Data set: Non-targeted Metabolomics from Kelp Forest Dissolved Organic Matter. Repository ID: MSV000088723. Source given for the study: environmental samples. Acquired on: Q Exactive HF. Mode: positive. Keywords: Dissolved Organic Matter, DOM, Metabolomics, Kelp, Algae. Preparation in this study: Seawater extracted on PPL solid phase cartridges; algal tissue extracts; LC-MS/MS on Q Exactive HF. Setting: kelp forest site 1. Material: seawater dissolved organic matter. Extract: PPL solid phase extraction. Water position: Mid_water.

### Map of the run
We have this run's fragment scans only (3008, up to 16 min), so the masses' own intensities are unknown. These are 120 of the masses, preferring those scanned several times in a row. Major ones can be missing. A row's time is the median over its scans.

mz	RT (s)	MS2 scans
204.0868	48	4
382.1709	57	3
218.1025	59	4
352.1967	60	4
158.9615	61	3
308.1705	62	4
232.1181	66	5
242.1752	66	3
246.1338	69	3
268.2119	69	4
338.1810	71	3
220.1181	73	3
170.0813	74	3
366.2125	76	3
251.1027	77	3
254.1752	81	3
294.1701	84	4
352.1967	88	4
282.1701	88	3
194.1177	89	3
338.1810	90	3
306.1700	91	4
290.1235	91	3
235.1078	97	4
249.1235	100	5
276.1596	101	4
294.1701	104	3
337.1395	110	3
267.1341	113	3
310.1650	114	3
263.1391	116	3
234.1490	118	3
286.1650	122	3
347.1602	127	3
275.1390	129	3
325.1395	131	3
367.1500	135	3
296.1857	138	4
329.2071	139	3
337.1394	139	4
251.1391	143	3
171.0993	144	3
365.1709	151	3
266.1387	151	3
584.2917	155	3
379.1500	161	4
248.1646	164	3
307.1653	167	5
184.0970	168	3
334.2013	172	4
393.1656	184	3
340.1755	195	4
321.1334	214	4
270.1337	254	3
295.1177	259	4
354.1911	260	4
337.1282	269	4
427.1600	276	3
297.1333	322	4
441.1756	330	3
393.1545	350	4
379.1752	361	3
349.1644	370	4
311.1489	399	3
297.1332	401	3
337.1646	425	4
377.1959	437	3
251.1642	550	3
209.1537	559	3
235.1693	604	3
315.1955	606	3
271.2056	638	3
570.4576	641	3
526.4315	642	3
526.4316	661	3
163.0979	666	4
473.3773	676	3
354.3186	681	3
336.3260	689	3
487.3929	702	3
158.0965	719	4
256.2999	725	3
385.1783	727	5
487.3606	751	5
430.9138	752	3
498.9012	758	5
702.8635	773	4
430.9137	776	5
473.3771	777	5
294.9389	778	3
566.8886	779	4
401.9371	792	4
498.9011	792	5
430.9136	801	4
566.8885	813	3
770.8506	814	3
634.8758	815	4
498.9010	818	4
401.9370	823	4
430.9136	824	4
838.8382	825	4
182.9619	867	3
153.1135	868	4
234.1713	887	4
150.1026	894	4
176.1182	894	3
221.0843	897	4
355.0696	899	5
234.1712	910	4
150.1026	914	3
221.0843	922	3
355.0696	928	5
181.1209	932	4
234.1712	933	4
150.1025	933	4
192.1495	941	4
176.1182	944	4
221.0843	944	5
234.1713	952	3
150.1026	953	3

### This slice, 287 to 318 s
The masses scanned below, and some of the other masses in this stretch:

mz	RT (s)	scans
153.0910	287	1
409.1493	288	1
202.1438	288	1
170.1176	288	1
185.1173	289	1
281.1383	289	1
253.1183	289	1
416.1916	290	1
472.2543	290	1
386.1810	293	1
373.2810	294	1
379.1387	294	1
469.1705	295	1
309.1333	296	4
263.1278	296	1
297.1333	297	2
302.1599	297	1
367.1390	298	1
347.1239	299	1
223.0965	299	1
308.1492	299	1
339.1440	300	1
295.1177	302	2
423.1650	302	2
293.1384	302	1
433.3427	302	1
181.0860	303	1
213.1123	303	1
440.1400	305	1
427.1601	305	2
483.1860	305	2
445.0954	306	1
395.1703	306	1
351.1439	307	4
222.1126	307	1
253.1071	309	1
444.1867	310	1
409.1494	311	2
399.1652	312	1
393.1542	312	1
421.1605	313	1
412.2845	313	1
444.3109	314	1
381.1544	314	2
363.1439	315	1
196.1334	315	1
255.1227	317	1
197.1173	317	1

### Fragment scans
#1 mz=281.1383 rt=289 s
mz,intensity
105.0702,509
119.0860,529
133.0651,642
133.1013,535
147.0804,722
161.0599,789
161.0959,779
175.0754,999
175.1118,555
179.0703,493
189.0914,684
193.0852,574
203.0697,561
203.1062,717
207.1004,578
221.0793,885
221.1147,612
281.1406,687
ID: Neutral losses: C6H10O5 to 119.0860. Low-mass fragments fit 161.0959 C11H13O+, 147.0804 C10H11O+, 133.1013 C10H13+, 119.0860 C9H11+, 105.0702 C8H9+. No confident formula. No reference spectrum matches.

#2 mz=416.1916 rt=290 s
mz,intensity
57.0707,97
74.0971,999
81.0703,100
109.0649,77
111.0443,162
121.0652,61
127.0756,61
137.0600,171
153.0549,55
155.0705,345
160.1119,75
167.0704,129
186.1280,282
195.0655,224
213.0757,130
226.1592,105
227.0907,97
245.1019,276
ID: Tentative composition C19H30NO9+. Confidence 0.84.

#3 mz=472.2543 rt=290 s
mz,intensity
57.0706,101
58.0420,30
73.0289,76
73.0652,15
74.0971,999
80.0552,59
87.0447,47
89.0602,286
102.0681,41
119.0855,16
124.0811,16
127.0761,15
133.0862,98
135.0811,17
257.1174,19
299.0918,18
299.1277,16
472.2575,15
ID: Low-mass fragments fit 133.0862 C6H13O3+, 89.0602 C4H9O2+, 73.0289 C3H5O2+. Possible markers: 89.0602 (polyethylene glycol unit). No confident formula. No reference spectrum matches.

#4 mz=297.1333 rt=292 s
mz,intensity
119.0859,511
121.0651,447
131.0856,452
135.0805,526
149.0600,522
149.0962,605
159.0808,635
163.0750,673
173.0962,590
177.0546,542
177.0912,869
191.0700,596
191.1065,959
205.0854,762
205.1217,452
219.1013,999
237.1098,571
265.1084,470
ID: Peaks explained: 219.1013 C13H15O3+, 191.1065 C12H15O2+. Ion C15H21O6+, likely [M+H]+ of C15H20O6; structure open. Confidence 0.94.

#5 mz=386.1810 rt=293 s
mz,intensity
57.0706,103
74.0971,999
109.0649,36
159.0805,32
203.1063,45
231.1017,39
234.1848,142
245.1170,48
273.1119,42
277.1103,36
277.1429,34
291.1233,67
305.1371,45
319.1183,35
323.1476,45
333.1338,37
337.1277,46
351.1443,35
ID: Tentative composition C18H28NO8+. This ion alone may not settle the call. Confidence 0.57.

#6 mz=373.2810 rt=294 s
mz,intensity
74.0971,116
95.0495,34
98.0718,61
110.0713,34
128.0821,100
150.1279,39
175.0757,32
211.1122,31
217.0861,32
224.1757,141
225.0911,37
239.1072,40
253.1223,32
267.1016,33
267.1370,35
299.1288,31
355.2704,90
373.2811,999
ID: Neutral losses: H2O to 355.2704. Ion C18H37N4O4+, likely [M+H]+ of C18H36N4O4; structure open. This scan alone may not settle the call. Confidence 0.73.

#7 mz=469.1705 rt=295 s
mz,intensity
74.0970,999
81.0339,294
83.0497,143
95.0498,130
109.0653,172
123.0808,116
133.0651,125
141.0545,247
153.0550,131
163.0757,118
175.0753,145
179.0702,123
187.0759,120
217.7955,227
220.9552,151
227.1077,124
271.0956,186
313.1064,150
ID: Low-mass fragments fit 141.0545 C7H9O3+, 109.0653 C7H9O+, 83.0497 C5H7O+, 81.0339 C5H5O+, 74.0970 C4H12N+. No confident formula. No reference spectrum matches.

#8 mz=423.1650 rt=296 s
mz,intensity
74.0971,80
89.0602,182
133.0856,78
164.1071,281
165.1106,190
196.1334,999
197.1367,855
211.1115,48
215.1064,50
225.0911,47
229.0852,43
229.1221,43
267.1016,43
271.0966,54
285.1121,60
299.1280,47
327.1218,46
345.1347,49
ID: Tentative composition C21H27O9+. This scan alone may not settle the call. Much of the strong signal is not assigned to this ion.

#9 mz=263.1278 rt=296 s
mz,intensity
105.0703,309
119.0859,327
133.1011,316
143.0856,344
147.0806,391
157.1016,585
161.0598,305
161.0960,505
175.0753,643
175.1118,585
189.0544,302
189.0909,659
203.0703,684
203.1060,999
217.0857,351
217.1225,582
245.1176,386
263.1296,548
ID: Neutral losses: H2O to 245.1176, CH2O2 to 217.1225, C2H6O to 217.0857, C2H4O2 to 203.1060. Low-mass fragments fit 161.0960 C11H13O+, 157.1016 C12H13+, 143.0856 C11H11+, 133.1011 C10H13+, 119.0859 C9H11+. No confident formula. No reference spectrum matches.

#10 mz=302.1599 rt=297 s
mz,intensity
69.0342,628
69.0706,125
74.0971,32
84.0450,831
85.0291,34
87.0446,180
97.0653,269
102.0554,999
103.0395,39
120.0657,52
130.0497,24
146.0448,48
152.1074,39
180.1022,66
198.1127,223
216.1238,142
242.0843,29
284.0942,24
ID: Ion C14H24NO6+, likely [M+H]+ of C14H23NO6; structure open. Confidence 0.90.

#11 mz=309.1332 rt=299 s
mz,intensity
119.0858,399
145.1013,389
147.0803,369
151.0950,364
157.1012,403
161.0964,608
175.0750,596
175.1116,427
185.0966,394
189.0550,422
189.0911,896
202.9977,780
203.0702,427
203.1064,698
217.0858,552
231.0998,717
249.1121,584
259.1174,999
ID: Neutral losses: C2H4O2 to 249.1121, C6H10O5 to 147.0803. Assigned ions: 259.1174 C12H19O6+, 189.0911 C12H13O2+. Ion C16H21O6+, likely [M+H]+ of C16H20O6; structure open. Confidence 0.84.

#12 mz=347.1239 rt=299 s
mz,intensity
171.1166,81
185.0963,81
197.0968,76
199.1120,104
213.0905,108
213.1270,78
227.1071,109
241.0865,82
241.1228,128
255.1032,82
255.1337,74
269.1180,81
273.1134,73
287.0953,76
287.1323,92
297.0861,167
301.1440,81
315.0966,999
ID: No confident formula. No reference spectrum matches.

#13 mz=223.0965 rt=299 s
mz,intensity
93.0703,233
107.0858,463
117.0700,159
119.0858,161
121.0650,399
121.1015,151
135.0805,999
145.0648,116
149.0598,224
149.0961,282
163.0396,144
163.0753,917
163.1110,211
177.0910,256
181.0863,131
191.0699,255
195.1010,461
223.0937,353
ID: Composition C12H15O4+; not identified further. Confidence 1.00.

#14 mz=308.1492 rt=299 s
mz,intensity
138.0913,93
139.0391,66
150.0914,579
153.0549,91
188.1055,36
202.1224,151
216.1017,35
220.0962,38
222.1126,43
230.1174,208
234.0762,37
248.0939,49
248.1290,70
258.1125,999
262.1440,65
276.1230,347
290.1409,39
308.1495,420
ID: Ion C16H22NO5+, likely [M+H]+ of C16H21NO5; structure open. Confidence 0.91.

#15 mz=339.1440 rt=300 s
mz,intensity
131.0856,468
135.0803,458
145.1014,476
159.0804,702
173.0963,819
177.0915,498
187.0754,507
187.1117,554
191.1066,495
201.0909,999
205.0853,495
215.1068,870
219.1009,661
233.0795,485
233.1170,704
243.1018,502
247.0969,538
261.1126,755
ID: Ion C17H23O7+, likely [M+H]+ of C17H22O7; structure open. Confidence 0.94.

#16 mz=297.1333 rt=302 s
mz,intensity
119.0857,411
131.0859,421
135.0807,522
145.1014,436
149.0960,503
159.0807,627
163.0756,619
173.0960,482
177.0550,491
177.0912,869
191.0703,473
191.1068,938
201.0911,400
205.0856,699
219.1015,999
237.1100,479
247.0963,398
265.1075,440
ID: Fragment formulas: 219.1015 C13H15O3+, 205.0856 C12H13O3+, 191.1068 C12H15O2+, 177.0912 C11H13O2+. Ion C15H21O6+, likely [M+H]+ of C15H20O6; structure open. Confidence 0.78.

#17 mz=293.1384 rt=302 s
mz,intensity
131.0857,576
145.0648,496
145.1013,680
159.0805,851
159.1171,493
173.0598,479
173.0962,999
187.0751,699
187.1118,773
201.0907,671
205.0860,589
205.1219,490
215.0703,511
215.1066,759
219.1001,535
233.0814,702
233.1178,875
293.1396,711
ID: Composition C16H21O5+; not identified further. Confidence 1.00.

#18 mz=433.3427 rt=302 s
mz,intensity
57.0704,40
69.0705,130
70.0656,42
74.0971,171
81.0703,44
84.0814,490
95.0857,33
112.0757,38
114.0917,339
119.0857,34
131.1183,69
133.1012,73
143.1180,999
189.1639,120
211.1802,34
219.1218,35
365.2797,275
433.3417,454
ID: Composition C26H45N2O3+; not identified further. Confidence 0.97.

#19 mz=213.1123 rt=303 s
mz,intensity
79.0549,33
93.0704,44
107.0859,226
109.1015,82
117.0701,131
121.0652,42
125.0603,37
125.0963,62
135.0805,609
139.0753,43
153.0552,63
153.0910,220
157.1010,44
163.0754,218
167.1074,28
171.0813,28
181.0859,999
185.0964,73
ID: Peaks explained: 181.0859 C10H13O3+, 163.0754 C10H11O2+, 153.0910 C9H13O2+, 135.0805 C9H11O+, 117.0701 C9H9+, 107.0859 C8H11+. Composition C11H17O4+; not identified further. Confidence 1.00.

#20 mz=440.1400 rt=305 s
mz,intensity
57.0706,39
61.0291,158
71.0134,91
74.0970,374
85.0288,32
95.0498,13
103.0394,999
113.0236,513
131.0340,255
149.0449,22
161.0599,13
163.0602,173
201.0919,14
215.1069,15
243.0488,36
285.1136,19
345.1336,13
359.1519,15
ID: Peaks explained: 163.0602 C6H11O5+, 131.0340 C5H7O4+, 113.0236 C5H5O3+, 103.0394 C4H7O3+, 71.0134 C3H3O2+, 61.0291 C2H5O2+. Composition C16H26NO13+; not identified further. Confidence 0.97.

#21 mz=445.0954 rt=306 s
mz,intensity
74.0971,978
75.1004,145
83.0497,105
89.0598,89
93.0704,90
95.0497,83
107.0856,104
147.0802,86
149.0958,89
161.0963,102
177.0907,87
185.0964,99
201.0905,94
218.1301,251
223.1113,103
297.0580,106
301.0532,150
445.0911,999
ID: Low-mass fragments fit 107.0856 C8H11+, 95.0497 C6H7O+, 93.0704 C7H9+, 89.0598 C4H9O2+, 83.0497 C5H7O+. No confident formula. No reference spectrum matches.

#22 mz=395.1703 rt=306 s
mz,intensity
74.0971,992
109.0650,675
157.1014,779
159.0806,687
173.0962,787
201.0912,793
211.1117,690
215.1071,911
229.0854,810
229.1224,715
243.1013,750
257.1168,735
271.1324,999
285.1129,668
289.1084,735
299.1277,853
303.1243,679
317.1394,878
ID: Neutral losses: C6H12O6 to 215.1071. Tentative composition C20H27O8+. Confidence 0.81.

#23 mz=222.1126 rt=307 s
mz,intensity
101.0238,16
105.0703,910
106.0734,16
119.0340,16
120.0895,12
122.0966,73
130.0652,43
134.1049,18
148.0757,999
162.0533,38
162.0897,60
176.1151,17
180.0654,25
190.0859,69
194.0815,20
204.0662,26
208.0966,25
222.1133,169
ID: Ion C12H16NO3+, likely [M+H]+ of C12H15NO3; structure open. Confidence 0.99.
Chance of each structure for C12H15NO3 [M+H]+: methyl 3-oxo-3-(2-phenylethylamino)propanoate, COC(=O)CC(=O)NCCc1ccccc1: 0.18; O=C(O)CCC(=O)NCCc1ccccc1: 0.04; something else: 0.78

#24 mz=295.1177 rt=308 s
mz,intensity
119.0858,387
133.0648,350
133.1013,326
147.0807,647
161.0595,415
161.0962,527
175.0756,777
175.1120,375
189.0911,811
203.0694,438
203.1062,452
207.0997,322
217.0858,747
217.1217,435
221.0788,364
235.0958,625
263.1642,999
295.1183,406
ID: Neutral losses: C2H4O2 to 235.0958, C6H10O5 to 133.0648, C6H8O6 to 119.0858. Ion C15H19O6+, likely [M+H]+ of C15H18O6; structure open. Confidence 0.83.

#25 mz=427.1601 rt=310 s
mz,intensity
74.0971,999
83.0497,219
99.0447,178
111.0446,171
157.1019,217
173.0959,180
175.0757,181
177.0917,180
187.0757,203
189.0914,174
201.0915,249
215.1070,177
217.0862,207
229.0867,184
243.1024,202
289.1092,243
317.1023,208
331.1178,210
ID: Tentative composition C20H27O10+. This scan alone may not settle the call. Confidence 0.78.

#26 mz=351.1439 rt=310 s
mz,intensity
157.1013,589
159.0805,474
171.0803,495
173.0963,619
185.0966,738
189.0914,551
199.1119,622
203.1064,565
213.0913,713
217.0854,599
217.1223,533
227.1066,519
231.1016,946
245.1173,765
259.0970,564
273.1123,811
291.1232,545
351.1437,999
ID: Ion C18H23O7+, likely [M+H]+ of C18H22O7; structure open. Confidence 0.87.

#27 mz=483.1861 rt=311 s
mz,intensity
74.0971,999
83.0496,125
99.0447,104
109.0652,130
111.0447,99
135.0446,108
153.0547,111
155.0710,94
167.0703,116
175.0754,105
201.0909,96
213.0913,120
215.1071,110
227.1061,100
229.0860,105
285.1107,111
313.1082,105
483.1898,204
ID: Low-mass fragments fit 155.0710 C8H11O3+, 153.0547 C8H9O3+, 111.0447 C6H7O2+, 109.0652 C7H9O+, 83.0496 C5H7O+. No confident formula. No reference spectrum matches.

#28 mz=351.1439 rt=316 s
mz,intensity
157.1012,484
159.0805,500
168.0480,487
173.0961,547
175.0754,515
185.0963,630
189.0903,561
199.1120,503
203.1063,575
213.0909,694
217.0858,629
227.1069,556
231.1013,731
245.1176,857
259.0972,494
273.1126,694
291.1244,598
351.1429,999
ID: Ion C18H23O7+, likely [M+H]+ of C18H22O7; structure open. Confidence 0.87.

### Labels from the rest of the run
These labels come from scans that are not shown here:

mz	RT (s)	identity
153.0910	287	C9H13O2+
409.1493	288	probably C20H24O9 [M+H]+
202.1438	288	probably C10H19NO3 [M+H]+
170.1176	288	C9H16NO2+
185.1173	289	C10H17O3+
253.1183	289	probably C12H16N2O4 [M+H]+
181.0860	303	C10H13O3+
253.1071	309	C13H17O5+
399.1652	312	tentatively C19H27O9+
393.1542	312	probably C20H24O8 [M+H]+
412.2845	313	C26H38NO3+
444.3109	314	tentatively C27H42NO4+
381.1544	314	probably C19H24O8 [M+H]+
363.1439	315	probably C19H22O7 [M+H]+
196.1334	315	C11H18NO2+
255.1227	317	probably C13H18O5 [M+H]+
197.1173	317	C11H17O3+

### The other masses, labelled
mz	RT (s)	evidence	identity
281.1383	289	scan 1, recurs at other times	unknown (perhaps background, or a peak's tail)
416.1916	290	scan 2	tentatively C19H30NO9+
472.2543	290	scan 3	unknown
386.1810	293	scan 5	tentatively C18H28NO8+
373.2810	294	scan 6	probably C18H36N4O4 [M+H]+
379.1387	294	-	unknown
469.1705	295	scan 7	unknown
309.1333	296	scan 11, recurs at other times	probably C16H20O6 [M+H]+ (perhaps background, or a peak's tail)
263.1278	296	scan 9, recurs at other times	unknown (perhaps background, or a peak's tail)
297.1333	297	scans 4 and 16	probably C15H20O6 [M+H]+
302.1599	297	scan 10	probably C14H23NO6 [M+H]+
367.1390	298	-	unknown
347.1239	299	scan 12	unknown
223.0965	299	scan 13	C12H15O4+
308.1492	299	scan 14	probably C16H21NO5 [M+H]+
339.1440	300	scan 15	probably C17H22O7 [M+H]+
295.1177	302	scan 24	probably C15H18O6 [M+H]+
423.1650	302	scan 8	tentatively C21H27O9+ (the spectrum may be mixed)
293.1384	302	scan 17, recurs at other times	C16H21O5+ (perhaps background, or a peak's tail)
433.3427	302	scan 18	C26H45N2O3+
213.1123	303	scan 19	C11H17O4+
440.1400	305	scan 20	C16H26NO13+
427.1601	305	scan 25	tentatively C20H27O10+
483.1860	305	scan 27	unknown
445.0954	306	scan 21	unknown
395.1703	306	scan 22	tentatively C20H27O8+
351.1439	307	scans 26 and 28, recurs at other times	probably C18H22O7 [M+H]+ (perhaps background, or a peak's tail)
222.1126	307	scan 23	probably C12H15NO3 [M+H]+
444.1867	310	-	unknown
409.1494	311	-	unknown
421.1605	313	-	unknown